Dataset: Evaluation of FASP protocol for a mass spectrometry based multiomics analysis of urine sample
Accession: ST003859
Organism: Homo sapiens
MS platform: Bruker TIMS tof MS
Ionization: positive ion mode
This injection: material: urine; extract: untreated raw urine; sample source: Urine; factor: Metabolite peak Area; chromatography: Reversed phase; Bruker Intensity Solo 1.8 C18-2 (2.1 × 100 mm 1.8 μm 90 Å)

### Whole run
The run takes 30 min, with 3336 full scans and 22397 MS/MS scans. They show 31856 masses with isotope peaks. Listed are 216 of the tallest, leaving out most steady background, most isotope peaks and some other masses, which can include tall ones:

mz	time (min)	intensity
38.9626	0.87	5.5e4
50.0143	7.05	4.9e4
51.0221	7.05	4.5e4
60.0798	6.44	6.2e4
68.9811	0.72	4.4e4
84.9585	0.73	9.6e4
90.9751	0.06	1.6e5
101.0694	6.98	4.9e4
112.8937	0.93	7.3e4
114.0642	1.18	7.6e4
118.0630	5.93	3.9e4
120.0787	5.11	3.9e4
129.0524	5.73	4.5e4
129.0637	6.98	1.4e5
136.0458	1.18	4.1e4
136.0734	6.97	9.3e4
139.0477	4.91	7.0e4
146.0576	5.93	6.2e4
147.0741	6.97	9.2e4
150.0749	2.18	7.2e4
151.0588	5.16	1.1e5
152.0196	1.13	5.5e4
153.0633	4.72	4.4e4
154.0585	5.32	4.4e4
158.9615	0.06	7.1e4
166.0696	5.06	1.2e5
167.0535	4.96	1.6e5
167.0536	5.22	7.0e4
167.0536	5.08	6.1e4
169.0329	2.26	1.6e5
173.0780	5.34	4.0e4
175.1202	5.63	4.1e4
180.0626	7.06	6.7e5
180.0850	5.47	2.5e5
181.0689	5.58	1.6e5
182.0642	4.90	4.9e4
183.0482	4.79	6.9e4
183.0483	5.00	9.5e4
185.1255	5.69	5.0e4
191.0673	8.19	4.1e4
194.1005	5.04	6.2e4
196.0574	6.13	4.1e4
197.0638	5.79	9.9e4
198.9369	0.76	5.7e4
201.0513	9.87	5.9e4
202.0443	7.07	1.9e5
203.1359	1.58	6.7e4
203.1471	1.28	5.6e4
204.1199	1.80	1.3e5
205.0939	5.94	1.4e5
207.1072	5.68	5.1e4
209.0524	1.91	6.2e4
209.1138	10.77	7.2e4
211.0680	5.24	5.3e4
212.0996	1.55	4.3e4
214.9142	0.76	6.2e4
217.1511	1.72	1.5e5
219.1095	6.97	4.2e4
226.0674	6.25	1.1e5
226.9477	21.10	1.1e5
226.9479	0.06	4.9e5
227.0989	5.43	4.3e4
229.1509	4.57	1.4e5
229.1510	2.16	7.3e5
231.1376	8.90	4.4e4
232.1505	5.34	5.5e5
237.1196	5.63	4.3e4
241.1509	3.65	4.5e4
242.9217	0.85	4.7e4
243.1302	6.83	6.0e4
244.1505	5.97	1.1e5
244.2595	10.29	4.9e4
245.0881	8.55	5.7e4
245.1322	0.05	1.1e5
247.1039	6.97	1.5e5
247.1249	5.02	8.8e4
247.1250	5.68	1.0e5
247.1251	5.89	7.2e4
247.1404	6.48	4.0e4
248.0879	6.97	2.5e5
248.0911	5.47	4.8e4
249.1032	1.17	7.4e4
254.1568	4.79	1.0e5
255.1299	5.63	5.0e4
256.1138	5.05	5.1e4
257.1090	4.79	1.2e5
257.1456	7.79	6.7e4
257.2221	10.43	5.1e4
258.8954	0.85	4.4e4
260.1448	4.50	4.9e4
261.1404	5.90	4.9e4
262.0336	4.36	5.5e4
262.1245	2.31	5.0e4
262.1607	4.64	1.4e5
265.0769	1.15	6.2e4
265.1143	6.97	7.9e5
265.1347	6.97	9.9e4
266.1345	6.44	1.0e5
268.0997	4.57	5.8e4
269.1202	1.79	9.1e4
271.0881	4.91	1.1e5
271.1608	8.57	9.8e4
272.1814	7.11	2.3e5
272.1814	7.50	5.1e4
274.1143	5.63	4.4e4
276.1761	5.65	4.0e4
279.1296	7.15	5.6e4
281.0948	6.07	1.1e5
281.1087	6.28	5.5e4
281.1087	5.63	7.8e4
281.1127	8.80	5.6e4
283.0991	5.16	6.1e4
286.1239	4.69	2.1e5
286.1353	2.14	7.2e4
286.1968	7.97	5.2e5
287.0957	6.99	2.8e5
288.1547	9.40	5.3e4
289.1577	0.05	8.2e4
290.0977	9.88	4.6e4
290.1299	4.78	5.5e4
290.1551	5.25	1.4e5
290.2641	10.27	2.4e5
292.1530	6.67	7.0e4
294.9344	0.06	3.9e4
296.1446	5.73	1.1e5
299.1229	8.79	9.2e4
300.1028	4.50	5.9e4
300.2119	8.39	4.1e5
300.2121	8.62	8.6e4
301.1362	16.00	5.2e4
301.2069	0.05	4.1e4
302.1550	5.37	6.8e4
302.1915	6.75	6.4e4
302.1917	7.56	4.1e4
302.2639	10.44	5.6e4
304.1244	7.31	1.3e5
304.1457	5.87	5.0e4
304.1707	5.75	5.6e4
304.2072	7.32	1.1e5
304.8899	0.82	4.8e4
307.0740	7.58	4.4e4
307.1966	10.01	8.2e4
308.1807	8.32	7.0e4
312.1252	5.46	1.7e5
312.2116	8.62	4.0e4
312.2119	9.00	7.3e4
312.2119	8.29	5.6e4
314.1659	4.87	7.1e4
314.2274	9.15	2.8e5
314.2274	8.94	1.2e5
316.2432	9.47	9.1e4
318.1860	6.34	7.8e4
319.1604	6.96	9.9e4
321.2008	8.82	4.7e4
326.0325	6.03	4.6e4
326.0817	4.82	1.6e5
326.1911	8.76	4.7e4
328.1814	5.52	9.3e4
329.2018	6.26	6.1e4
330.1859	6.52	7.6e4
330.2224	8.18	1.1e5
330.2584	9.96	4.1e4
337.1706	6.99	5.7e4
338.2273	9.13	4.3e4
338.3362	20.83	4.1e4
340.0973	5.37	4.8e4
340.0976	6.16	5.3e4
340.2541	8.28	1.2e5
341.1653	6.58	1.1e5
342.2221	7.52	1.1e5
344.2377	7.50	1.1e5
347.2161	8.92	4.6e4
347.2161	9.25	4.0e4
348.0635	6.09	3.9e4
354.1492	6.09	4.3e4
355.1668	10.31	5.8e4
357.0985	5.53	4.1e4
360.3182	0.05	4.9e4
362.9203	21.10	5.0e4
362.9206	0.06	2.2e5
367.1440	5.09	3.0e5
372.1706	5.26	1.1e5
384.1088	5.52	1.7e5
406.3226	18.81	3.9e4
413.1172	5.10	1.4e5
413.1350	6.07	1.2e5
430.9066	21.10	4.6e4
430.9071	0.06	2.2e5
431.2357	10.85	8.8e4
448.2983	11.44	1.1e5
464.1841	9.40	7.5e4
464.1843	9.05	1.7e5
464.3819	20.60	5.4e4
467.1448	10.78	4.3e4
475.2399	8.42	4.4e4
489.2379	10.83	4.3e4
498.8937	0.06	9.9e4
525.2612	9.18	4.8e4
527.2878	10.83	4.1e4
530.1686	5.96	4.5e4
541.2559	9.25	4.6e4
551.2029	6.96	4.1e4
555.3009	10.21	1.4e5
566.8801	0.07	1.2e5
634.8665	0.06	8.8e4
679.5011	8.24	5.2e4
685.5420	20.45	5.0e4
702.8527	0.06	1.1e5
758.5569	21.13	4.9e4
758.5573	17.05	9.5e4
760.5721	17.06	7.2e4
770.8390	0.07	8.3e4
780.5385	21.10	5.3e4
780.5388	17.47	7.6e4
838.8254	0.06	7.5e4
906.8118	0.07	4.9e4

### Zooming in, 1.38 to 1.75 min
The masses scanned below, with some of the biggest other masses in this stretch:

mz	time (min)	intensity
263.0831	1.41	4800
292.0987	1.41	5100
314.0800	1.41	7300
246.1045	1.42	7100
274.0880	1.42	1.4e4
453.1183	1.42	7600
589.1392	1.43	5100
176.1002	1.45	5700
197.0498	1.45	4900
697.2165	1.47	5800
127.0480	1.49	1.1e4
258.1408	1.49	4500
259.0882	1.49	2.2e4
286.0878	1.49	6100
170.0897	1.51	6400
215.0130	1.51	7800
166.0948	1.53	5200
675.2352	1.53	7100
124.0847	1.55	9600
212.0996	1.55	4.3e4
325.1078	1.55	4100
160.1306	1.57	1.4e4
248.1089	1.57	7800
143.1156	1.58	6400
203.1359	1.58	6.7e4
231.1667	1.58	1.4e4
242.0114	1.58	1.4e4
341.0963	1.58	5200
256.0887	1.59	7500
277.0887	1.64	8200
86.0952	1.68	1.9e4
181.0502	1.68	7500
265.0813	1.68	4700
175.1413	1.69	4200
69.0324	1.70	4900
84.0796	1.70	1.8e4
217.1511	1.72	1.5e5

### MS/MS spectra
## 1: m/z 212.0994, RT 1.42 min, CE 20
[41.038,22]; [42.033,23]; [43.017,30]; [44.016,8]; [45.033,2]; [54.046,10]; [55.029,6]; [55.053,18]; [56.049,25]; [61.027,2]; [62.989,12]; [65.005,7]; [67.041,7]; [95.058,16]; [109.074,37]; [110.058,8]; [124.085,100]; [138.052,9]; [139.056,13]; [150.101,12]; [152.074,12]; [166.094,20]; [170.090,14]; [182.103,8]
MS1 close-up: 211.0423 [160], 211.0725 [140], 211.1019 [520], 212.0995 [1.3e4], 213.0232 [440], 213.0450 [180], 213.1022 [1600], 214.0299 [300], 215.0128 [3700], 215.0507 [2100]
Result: Ion C9H14N3O3+, likely [M+H]+ of C9H13N3O3; structure open.
Peaks:
170.090: C7H12N3O2+ (loss of C2H2O)
150.101: C8H12N3+ (loss of CH2O3)
138.052: C7H8NO2+ (loss of C2H6N2O)
124.085: C6H10N3+ (loss of C3H4O3)
110.058: C6H8NO+
109.074: C6H9N2+
95.058: C5H7N2+
56.049: C3H6N+
55.053: C4H7+
55.029: C2H3N2+
43.017: C2H3O+
42.033: C2H4N+
41.038: C3H5+
Ranked candidates for C9H13N3O3 [M+H]+:
N-Acetyl-1-methyl-histidine, CC(=O)NC(Cc1cn(C)cn1)C(=O)O (33%)
N-Acetyl-3-methylhistidine, CC(=O)NC(Cc1cncn1C)C(=O)O (4%)
not listed (63%)

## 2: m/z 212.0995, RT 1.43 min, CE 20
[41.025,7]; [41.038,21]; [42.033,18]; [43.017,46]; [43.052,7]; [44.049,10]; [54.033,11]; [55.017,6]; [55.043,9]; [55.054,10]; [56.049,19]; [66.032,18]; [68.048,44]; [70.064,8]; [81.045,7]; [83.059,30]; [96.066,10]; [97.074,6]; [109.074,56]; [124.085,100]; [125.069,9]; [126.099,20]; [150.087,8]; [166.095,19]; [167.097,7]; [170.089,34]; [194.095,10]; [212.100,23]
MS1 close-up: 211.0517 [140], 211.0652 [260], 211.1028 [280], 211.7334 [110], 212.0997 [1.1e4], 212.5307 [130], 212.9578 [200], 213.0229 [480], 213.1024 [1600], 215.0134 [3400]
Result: Ion C9H14N3O3+, likely [M+H]+ of C9H13N3O3; structure open.
Peaks:
212.100: precursor
166.095: C8H12N3O+ (loss of CH2O2)
125.069: C6H9N2O+ (loss of C3H5NO2)
124.085: C6H10N3+ (loss of C3H4O3)
109.074: C6H9N2+
97.074: C5H9N2+
83.059: C4H7N2+
81.045: C4H5N2+
70.064: C4H8N+
68.048: C4H6N+
66.032: C4H4N+
56.049: C3H6N+
55.054: C4H7+
55.017: C3H3O+
54.033: C3H4N+
44.049: C2H6N+
43.052: C3H7+
43.017: C2H3O+
42.033: C2H4N+
41.038: C3H5+
Ranked candidates for C9H13N3O3 [M+H]+:
N-Acetyl-1-methyl-histidine, CC(=O)NC(Cc1cn(C)cn1)C(=O)O (33%)
N-Acetyl-3-methylhistidine, CC(=O)NC(Cc1cncn1C)C(=O)O (4%)
not listed (63%)

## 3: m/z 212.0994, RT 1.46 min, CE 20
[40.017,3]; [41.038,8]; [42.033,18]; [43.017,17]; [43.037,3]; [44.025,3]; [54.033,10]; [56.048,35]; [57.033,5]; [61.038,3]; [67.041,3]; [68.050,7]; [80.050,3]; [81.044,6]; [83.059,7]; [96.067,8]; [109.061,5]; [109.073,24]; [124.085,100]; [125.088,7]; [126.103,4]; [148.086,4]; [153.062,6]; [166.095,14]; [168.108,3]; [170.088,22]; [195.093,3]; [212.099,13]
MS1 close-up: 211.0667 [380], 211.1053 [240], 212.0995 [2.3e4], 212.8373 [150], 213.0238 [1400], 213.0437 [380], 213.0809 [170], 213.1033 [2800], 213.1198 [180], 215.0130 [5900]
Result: Ion C9H14N3O3+, likely [M+H]+ of C9H13N3O3; structure open. Likely class: Carboxylic acids and derivatives.
Peaks:
166.095: C8H12N3O+ (loss of CH2O2)
148.086: C8H10N3+ (loss of CH2O2 + H2O)
126.103: C6H12N3+ (loss of C3H2O3)
124.085: C6H10N3+ (loss of C3H4O3)
109.061: C2H9N2O3+
83.059: C4H7N2+
81.044: C4H5N2+
68.050: C4H6N+
57.033: C3H5O+
56.048: C3H6N+
54.033: C3H4N+
43.017: C2H3O+
42.033: C2H4N+
41.038: C3H5+
Ranked candidates for C9H13N3O3 [M+H]+:
N-Acetyl-1-methyl-histidine, CC(=O)NC(Cc1cn(C)cn1)C(=O)O (33%)
N-Acetyl-3-methylhistidine, CC(=O)NC(Cc1cncn1C)C(=O)O (4%)
not listed (63%)

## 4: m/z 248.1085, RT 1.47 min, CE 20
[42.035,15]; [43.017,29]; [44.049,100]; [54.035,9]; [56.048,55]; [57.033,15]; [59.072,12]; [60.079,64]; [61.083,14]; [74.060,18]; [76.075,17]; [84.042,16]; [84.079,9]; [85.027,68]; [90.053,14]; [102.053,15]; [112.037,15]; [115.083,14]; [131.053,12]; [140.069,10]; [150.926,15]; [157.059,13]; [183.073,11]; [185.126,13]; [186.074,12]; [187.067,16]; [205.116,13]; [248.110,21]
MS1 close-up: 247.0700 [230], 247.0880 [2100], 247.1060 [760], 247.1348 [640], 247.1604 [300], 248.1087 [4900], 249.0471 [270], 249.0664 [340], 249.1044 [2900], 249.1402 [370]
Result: Best ion formula, uncertain: C10H18NO6+. This scan alone may not settle the call.
Peaks:
248.110: precursor
186.074: C8H12NO4+ (loss of C2H6O2)
140.069: C7H10NO2+
112.037: C5H6NO2+
102.053: C4H8NO2+
90.053: C3H8NO2+
85.027: C4H5O2+
84.079: C5H10N+
84.042: C4H6NO+
76.075: C3H10NO+
74.060: C3H8NO+
60.079: C3H10N+
57.033: C3H5O+
56.048: C3H6N+
54.035: C3H4N+
44.049: C2H6N+
43.017: C2H3O+
42.035: C2H4N+

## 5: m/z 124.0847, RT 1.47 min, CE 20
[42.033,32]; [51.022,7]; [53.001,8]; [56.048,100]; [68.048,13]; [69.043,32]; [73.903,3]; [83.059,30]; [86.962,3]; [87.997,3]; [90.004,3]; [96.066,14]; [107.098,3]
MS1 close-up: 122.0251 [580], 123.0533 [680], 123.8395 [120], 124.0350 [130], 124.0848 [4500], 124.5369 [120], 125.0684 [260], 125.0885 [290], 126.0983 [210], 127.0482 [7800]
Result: Appears at about the same time as scan 1, which has this ion among its fragments, so it may be a piece broken off in the ion source. Without that clue: Ion C6H10N3+, likely [M+H]+ of C6H9N3; structure open.
Peaks:
83.059: C4H7N2+ (loss of C2H3N)
69.043: C3H5N2+ (loss of C3H5N)
68.048: C4H6N+ (loss of C2H4N2)
56.048: C3H6N+ (loss of C3H4N2)
51.022: C4H3+ (loss of C2H7N3)
42.033: C2H4N+ (loss of C4H6N2)

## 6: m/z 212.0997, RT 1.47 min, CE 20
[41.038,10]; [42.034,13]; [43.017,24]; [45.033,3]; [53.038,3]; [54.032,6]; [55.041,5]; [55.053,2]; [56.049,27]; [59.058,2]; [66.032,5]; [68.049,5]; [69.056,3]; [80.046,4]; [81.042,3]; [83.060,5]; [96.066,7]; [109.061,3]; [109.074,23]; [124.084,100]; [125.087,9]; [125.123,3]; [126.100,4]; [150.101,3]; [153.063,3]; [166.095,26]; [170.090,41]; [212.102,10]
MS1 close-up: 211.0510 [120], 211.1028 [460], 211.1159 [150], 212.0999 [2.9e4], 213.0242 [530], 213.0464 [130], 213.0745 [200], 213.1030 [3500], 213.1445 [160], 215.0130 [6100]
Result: Ion C9H14N3O3+, likely [M+H]+ of C9H13N3O3; structure open.
Peaks:
212.102: precursor
170.090: C7H12N3O2+ (loss of C2H2O)
166.095: C8H12N3O+ (loss of CH2O2)
109.074: C6H9N2+
83.060: C4H7N2+
68.049: C4H6N+
66.032: C4H4N+
56.049: C3H6N+
54.032: C3H4N+
43.017: C2H3O+
42.034: C2H4N+
41.038: C3H5+
Ranked candidates for C9H13N3O3 [M+H]+:
N-Acetyl-1-methyl-histidine, CC(=O)NC(Cc1cn(C)cn1)C(=O)O (33%)
N-Acetyl-3-methylhistidine, CC(=O)NC(Cc1cncn1C)C(=O)O (4%)
not listed (63%)

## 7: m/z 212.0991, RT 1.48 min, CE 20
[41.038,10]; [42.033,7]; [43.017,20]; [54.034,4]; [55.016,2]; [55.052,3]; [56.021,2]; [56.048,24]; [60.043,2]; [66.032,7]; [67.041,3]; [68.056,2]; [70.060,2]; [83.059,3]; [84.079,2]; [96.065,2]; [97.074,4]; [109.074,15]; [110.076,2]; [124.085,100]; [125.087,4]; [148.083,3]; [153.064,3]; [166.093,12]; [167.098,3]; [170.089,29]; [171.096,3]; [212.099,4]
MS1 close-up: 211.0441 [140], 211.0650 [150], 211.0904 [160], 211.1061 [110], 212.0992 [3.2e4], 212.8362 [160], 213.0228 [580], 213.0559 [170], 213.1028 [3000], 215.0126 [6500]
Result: Ion C9H14N3O3+, likely [M+H]+ of C9H13N3O3; structure open.
Peaks:
124.085: C6H10N3+ (loss of C3H4O3)
109.074: C6H9N2+
66.032: C4H4N+
56.048: C3H6N+
43.017: C2H3O+
42.033: C2H4N+
41.038: C3H5+
Ranked candidates for C9H13N3O3 [M+H]+:
N-Acetyl-1-methyl-histidine, CC(=O)NC(Cc1cn(C)cn1)C(=O)O (33%)
N-Acetyl-3-methylhistidine, CC(=O)NC(Cc1cncn1C)C(=O)O (4%)
not listed (63%)

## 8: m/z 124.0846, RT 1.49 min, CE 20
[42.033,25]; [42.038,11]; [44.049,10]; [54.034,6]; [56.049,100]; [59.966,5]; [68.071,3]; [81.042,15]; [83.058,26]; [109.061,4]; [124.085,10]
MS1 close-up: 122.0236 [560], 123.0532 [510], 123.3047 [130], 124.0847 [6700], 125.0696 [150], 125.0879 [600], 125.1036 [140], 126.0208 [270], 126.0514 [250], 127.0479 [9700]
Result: Comes out with scan 1, which has this ion among its fragments, so it may be a piece formed before the scan. Going by this scan only: Ion C6H10N3+, likely [M+H]+ of C6H9N3; structure open.
Peaks:
124.085: precursor
83.058: C4H7N2+ (loss of C2H3N)
56.049: C3H6N+ (loss of C3H4N2)
54.034: C3H4N+ (loss of C3H6N2)
44.049: C2H6N+ (loss of C4H4N2)
42.033: C2H4N+ (loss of C4H6N2)

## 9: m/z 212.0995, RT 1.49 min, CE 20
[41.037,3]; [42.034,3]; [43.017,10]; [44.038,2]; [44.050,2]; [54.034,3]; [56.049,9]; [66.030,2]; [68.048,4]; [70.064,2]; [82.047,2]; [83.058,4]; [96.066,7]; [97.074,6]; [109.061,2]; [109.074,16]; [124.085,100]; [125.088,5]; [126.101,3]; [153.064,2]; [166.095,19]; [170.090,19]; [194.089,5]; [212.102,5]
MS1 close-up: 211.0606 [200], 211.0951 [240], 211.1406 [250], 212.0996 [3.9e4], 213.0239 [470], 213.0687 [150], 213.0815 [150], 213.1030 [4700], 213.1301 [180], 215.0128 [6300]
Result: [M+H]+ of C9H13N3O3; best candidate, uncertain: N-Acetyl-1-methyl-histidine, CC(=O)NC(Cc1cn(C)cn1)C(=O)O.
Peaks:
212.102: precursor
170.090: C7H12N3O2+ (loss of C2H2O)
166.095: C8H12N3O+ (loss of CH2O2)
124.085: C6H10N3+ (loss of C3H4O3)
109.074: C6H9N2+
97.074: C5H9N2+
68.048: C4H6N+
56.049: C3H6N+
43.017: C2H3O+
Ranked candidates for C9H13N3O3 [M+H]+:
N-Acetyl-1-methyl-histidine, CC(=O)NC(Cc1cn(C)cn1)C(=O)O (51%)
N-Acetyl-3-methylhistidine, CC(=O)NC(Cc1cncn1C)C(=O)O (5%)
not listed (44%)

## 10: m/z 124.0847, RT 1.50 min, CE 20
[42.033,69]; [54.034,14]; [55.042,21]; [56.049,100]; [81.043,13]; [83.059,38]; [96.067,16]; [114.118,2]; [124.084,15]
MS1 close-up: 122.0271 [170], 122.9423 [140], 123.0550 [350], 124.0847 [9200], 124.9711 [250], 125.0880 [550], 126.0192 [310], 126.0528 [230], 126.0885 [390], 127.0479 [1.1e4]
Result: Elutes with scan 9, whose fragments include this mass, so it may be a piece formed before the scan. Without that clue: Ion formula C6H10N3+; adduct and structure open.
Peaks:
124.084: precursor
83.059: C4H7N2+ (loss of C2H3N)
81.043: C4H5N2+ (loss of C2H5N)
56.049: C3H6N+ (loss of C3H4N2)
54.034: C3H4N+ (loss of C3H6N2)
42.033: C2H4N+ (loss of C4H6N2)

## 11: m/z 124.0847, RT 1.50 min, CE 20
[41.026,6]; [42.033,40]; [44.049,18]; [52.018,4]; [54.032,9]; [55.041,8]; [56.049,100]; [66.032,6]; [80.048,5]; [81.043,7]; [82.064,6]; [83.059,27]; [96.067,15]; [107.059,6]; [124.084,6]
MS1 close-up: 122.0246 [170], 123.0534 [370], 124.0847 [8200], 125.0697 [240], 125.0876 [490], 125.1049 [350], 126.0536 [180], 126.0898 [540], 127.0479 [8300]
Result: Appears at about the same time as scan 9, whose fragments include this mass, so it may be a piece formed before the scan. Without that clue: Ion formula C6H10N3+; adduct and structure open.
Peaks:
124.084: precursor
107.059: C6H7N2+ (loss of NH3)
83.059: C4H7N2+ (loss of C2H3N)
82.064: C5H8N+ (loss of CH2N2)
81.043: C4H5N2+ (loss of C2H5N)
80.048: C5H6N+ (loss of CH4N2)
66.032: C4H4N+ (loss of C2H6N2)
56.049: C3H6N+ (loss of C3H4N2)
54.032: C3H4N+ (loss of C3H6N2)
44.049: C2H6N+ (loss of C4H4N2)
42.033: C2H4N+ (loss of C4H6N2)

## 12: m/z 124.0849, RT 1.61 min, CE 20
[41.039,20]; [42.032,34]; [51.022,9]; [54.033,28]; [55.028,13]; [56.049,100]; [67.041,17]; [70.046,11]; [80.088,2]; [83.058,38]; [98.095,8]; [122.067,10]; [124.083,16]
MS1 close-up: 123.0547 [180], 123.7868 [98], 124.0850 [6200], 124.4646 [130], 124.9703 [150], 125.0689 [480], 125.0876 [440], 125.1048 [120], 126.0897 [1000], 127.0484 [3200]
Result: Appears at about the same time as scan 9, whose fragments include this mass, so it may be a piece broken off in the ion source. From this scan alone: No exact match. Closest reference: 2,3,5-Trimethylpyrazine, Cc1cnc(C)c(C)n1 ([M+H]+ 123.0917), shifted by +0.9952 (+N -CH). Ion C6H10N3+, neutral C6H9N3. Treat the relationship as a lead only.
Peaks:
83.058: C4H7N2+ (loss of C2H3N)
56.049: C3H6N+ (loss of C3H4N2)
55.028: C2H3N2+ (loss of C4H7N)
54.033: C3H4N+ (loss of C3H6N2)
42.032: C2H4N+ (loss of C4H6N2)
41.039: C3H5+ (loss of C3H5N3)

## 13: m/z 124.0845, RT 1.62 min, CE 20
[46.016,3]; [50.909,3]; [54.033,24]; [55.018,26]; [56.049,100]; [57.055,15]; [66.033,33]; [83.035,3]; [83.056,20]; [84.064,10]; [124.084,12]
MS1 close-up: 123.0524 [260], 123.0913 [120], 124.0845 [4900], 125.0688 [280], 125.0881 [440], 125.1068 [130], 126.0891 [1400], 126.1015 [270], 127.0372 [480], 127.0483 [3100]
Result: Elutes with scan 9, whose fragments include this mass, so it may be a piece formed before the scan. Without that clue: By mass alone: 56.049 C3H6N+, 54.033 C3H4N+.

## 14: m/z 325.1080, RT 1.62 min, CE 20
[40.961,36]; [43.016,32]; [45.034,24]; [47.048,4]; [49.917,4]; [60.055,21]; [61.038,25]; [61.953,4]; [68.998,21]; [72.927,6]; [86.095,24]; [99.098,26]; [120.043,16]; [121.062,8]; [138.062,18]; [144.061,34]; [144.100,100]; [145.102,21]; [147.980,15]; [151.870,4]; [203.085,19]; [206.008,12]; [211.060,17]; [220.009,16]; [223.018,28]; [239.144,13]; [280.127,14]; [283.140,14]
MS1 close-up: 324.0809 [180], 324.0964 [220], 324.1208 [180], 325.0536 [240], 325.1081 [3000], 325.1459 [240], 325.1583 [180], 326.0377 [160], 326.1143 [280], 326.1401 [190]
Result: By mass alone: 86.095 C5H12N+, 45.034 C2H5O+. Possible markers: 86.095 (leucine or isoleucine immonium).

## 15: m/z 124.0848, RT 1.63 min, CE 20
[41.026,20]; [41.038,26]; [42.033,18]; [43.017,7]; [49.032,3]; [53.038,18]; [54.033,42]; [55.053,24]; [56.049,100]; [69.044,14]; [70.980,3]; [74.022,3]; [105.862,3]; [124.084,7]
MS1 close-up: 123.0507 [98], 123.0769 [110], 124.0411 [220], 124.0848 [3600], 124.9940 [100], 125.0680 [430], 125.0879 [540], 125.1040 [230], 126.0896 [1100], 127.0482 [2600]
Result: Appears at about the same time as scan 9, which has this ion among its fragments, so it may be a piece broken off in the ion source. From this scan alone: Ion C6H10N3+, likely [M+H]+ of C6H9N3; structure open. This scan alone may not settle the call.
Peaks:
69.044: C3H5N2+ (loss of C3H5N)
56.049: C3H6N+ (loss of C3H4N2)
55.053: C4H7+ (loss of C2H3N3)
54.033: C3H4N+ (loss of C3H6N2)
53.038: C4H5+ (loss of C2H5N3)
42.033: C2H4N+ (loss of C4H6N2)
41.038: C3H5+ (loss of C3H5N3)

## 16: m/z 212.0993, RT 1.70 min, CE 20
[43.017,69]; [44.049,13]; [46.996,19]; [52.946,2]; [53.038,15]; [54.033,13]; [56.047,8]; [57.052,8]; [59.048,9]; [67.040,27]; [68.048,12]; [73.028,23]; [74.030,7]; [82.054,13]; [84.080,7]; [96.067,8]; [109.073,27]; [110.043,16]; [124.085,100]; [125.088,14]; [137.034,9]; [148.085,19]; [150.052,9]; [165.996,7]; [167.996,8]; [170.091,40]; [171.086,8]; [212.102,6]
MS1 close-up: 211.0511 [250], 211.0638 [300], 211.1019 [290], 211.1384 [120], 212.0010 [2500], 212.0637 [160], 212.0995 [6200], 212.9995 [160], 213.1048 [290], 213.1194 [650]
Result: Ion C9H14N3O3+, likely [M+H]+ of C9H13N3O3; structure open. Likely class: Carboxylic acids and derivatives. This scan alone may not settle the call.
Peaks:
212.102: precursor
170.091: C7H12N3O2+ (loss of C2H2O)
150.052: C8H8NO2+ (loss of CH6N2O)
148.085: C8H10N3+ (loss of CH2O2 + H2O)
137.034: C6H5N2O2+ (loss of C3H9NO)
124.085: C6H10N3+ (loss of C3H4O3)
84.080: C5H10N+
73.028: C3H5O2+
68.048: C4H6N+
59.048: C3H7O+
56.047: C3H6N+
54.033: C3H4N+
53.038: C4H5+
44.049: C2H6N+
43.017: C2H3O+

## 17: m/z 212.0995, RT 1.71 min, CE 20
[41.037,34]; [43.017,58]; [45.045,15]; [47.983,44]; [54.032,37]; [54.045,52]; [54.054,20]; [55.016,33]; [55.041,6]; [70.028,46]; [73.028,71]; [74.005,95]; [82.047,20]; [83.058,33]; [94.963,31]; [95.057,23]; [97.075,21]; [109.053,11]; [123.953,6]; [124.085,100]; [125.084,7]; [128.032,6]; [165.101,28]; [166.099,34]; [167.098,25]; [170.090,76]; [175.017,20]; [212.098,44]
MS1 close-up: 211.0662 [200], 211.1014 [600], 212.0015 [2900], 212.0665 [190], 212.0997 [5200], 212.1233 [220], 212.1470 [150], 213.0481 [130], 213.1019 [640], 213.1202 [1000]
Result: Ion C9H14N3O3+, likely [M+H]+ of C9H13N3O3; structure open. This scan alone may not settle the call.
Peaks:
170.090: C7H12N3O2+ (loss of C2H2O)
128.032: C5H6NO3+ (loss of C4H8N2)
124.085: C6H10N3+ (loss of C3H4O3)
97.075: C5H9N2+
83.058: C4H7N2+
73.028: C3H5O2+
70.028: C3H4NO+
55.016: C3H3O+
54.032: C3H4N+
43.017: C2H3O+
41.037: C3H5+
Ranked candidates for C9H13N3O3 [M+H]+:
N-Acetyl-1-methyl-histidine, CC(=O)NC(Cc1cn(C)cn1)C(=O)O (26%)
2-acetamido-4-(1H-imidazol-5-yl)butanoic acid, CC(=O)NC(CCc1cnc[nH]1)C(=O)O (7%)
not listed (67%)

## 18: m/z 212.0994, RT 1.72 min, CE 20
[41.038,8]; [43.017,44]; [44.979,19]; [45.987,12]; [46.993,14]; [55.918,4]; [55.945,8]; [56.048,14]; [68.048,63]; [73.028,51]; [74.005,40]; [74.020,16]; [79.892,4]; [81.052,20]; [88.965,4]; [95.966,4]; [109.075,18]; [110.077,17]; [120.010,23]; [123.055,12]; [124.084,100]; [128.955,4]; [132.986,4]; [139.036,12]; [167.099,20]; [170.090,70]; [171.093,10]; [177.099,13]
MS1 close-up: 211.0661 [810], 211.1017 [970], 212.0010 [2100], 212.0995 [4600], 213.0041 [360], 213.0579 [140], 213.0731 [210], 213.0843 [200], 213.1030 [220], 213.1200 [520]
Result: Ion C9H14N3O3+, likely [M+H]+ of C9H13N3O3; structure open. Likely class: Carboxylic acids and derivatives. This scan alone may not settle the call.
Peaks:
170.090: C7H12N3O2+ (loss of C2H2O)
124.084: C6H10N3+ (loss of C3H4O3)
123.055: C6H7N2O+ (loss of C3H7NO2)
109.075: C6H9N2+
73.028: C3H5O2+
68.048: C4H6N+
56.048: C3H6N+
43.017: C2H3O+
41.038: C3H5+
Ranked candidates for C9H13N3O3 [M+H]+:
N-Acetyl-1-methyl-histidine, CC(=O)NC(Cc1cn(C)cn1)C(=O)O (26%)
2-acetamido-4-(1H-imidazol-5-yl)butanoic acid, CC(=O)NC(CCc1cnc[nH]1)C(=O)O (7%)
not listed (67%)

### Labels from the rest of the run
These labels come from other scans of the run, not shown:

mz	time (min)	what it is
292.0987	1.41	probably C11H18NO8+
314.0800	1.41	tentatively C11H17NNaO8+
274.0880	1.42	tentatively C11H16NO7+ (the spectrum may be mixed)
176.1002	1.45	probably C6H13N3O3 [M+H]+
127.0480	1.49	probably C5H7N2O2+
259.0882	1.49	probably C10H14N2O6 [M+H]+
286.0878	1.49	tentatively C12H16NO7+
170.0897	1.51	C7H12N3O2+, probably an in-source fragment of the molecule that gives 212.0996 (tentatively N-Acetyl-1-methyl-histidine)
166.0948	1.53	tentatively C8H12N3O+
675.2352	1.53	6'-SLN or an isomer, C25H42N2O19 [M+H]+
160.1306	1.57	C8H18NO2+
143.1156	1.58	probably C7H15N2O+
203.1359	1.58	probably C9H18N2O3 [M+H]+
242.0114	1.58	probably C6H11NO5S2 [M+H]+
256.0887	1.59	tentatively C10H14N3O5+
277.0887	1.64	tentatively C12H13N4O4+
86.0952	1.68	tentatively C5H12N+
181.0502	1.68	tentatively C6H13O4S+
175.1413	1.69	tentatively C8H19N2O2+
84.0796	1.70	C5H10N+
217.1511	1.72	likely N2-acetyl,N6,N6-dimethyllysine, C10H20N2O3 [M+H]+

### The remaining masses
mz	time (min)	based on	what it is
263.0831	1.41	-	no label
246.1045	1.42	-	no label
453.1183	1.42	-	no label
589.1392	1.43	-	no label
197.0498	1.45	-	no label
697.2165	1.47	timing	probably [M+Na]+ of the molecule that gives 675.2352 (6'-SLN or an isomer)
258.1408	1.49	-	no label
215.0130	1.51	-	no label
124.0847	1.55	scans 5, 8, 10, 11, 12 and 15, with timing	C6H10N3+, probably an in-source fragment of the molecule that gives 212.0996 (tentatively N-Acetyl-1-methyl-histidine)
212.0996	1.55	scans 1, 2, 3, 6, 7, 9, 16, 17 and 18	tentatively N-Acetyl-1-methyl-histidine, C9H13N3O3 [M+H]+
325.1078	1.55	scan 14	no label
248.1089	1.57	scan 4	tentatively C10H18NO6+
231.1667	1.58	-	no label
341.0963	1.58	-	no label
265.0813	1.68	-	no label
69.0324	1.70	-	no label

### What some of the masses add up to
- At 1.53 min, 2 masses probably come from one molecule, 6'-SLN or an isomer (C25H42N2O19): 675.2352 [M+H]+ and 697.2165 [M+Na]+.
- At 1.55 min, 3 masses probably come from one molecule, tentatively N-Acetyl-1-methyl-histidine (C9H13N3O3): 212.0996 [M+H]+, 124.0847 fragment and 170.0897 fragment.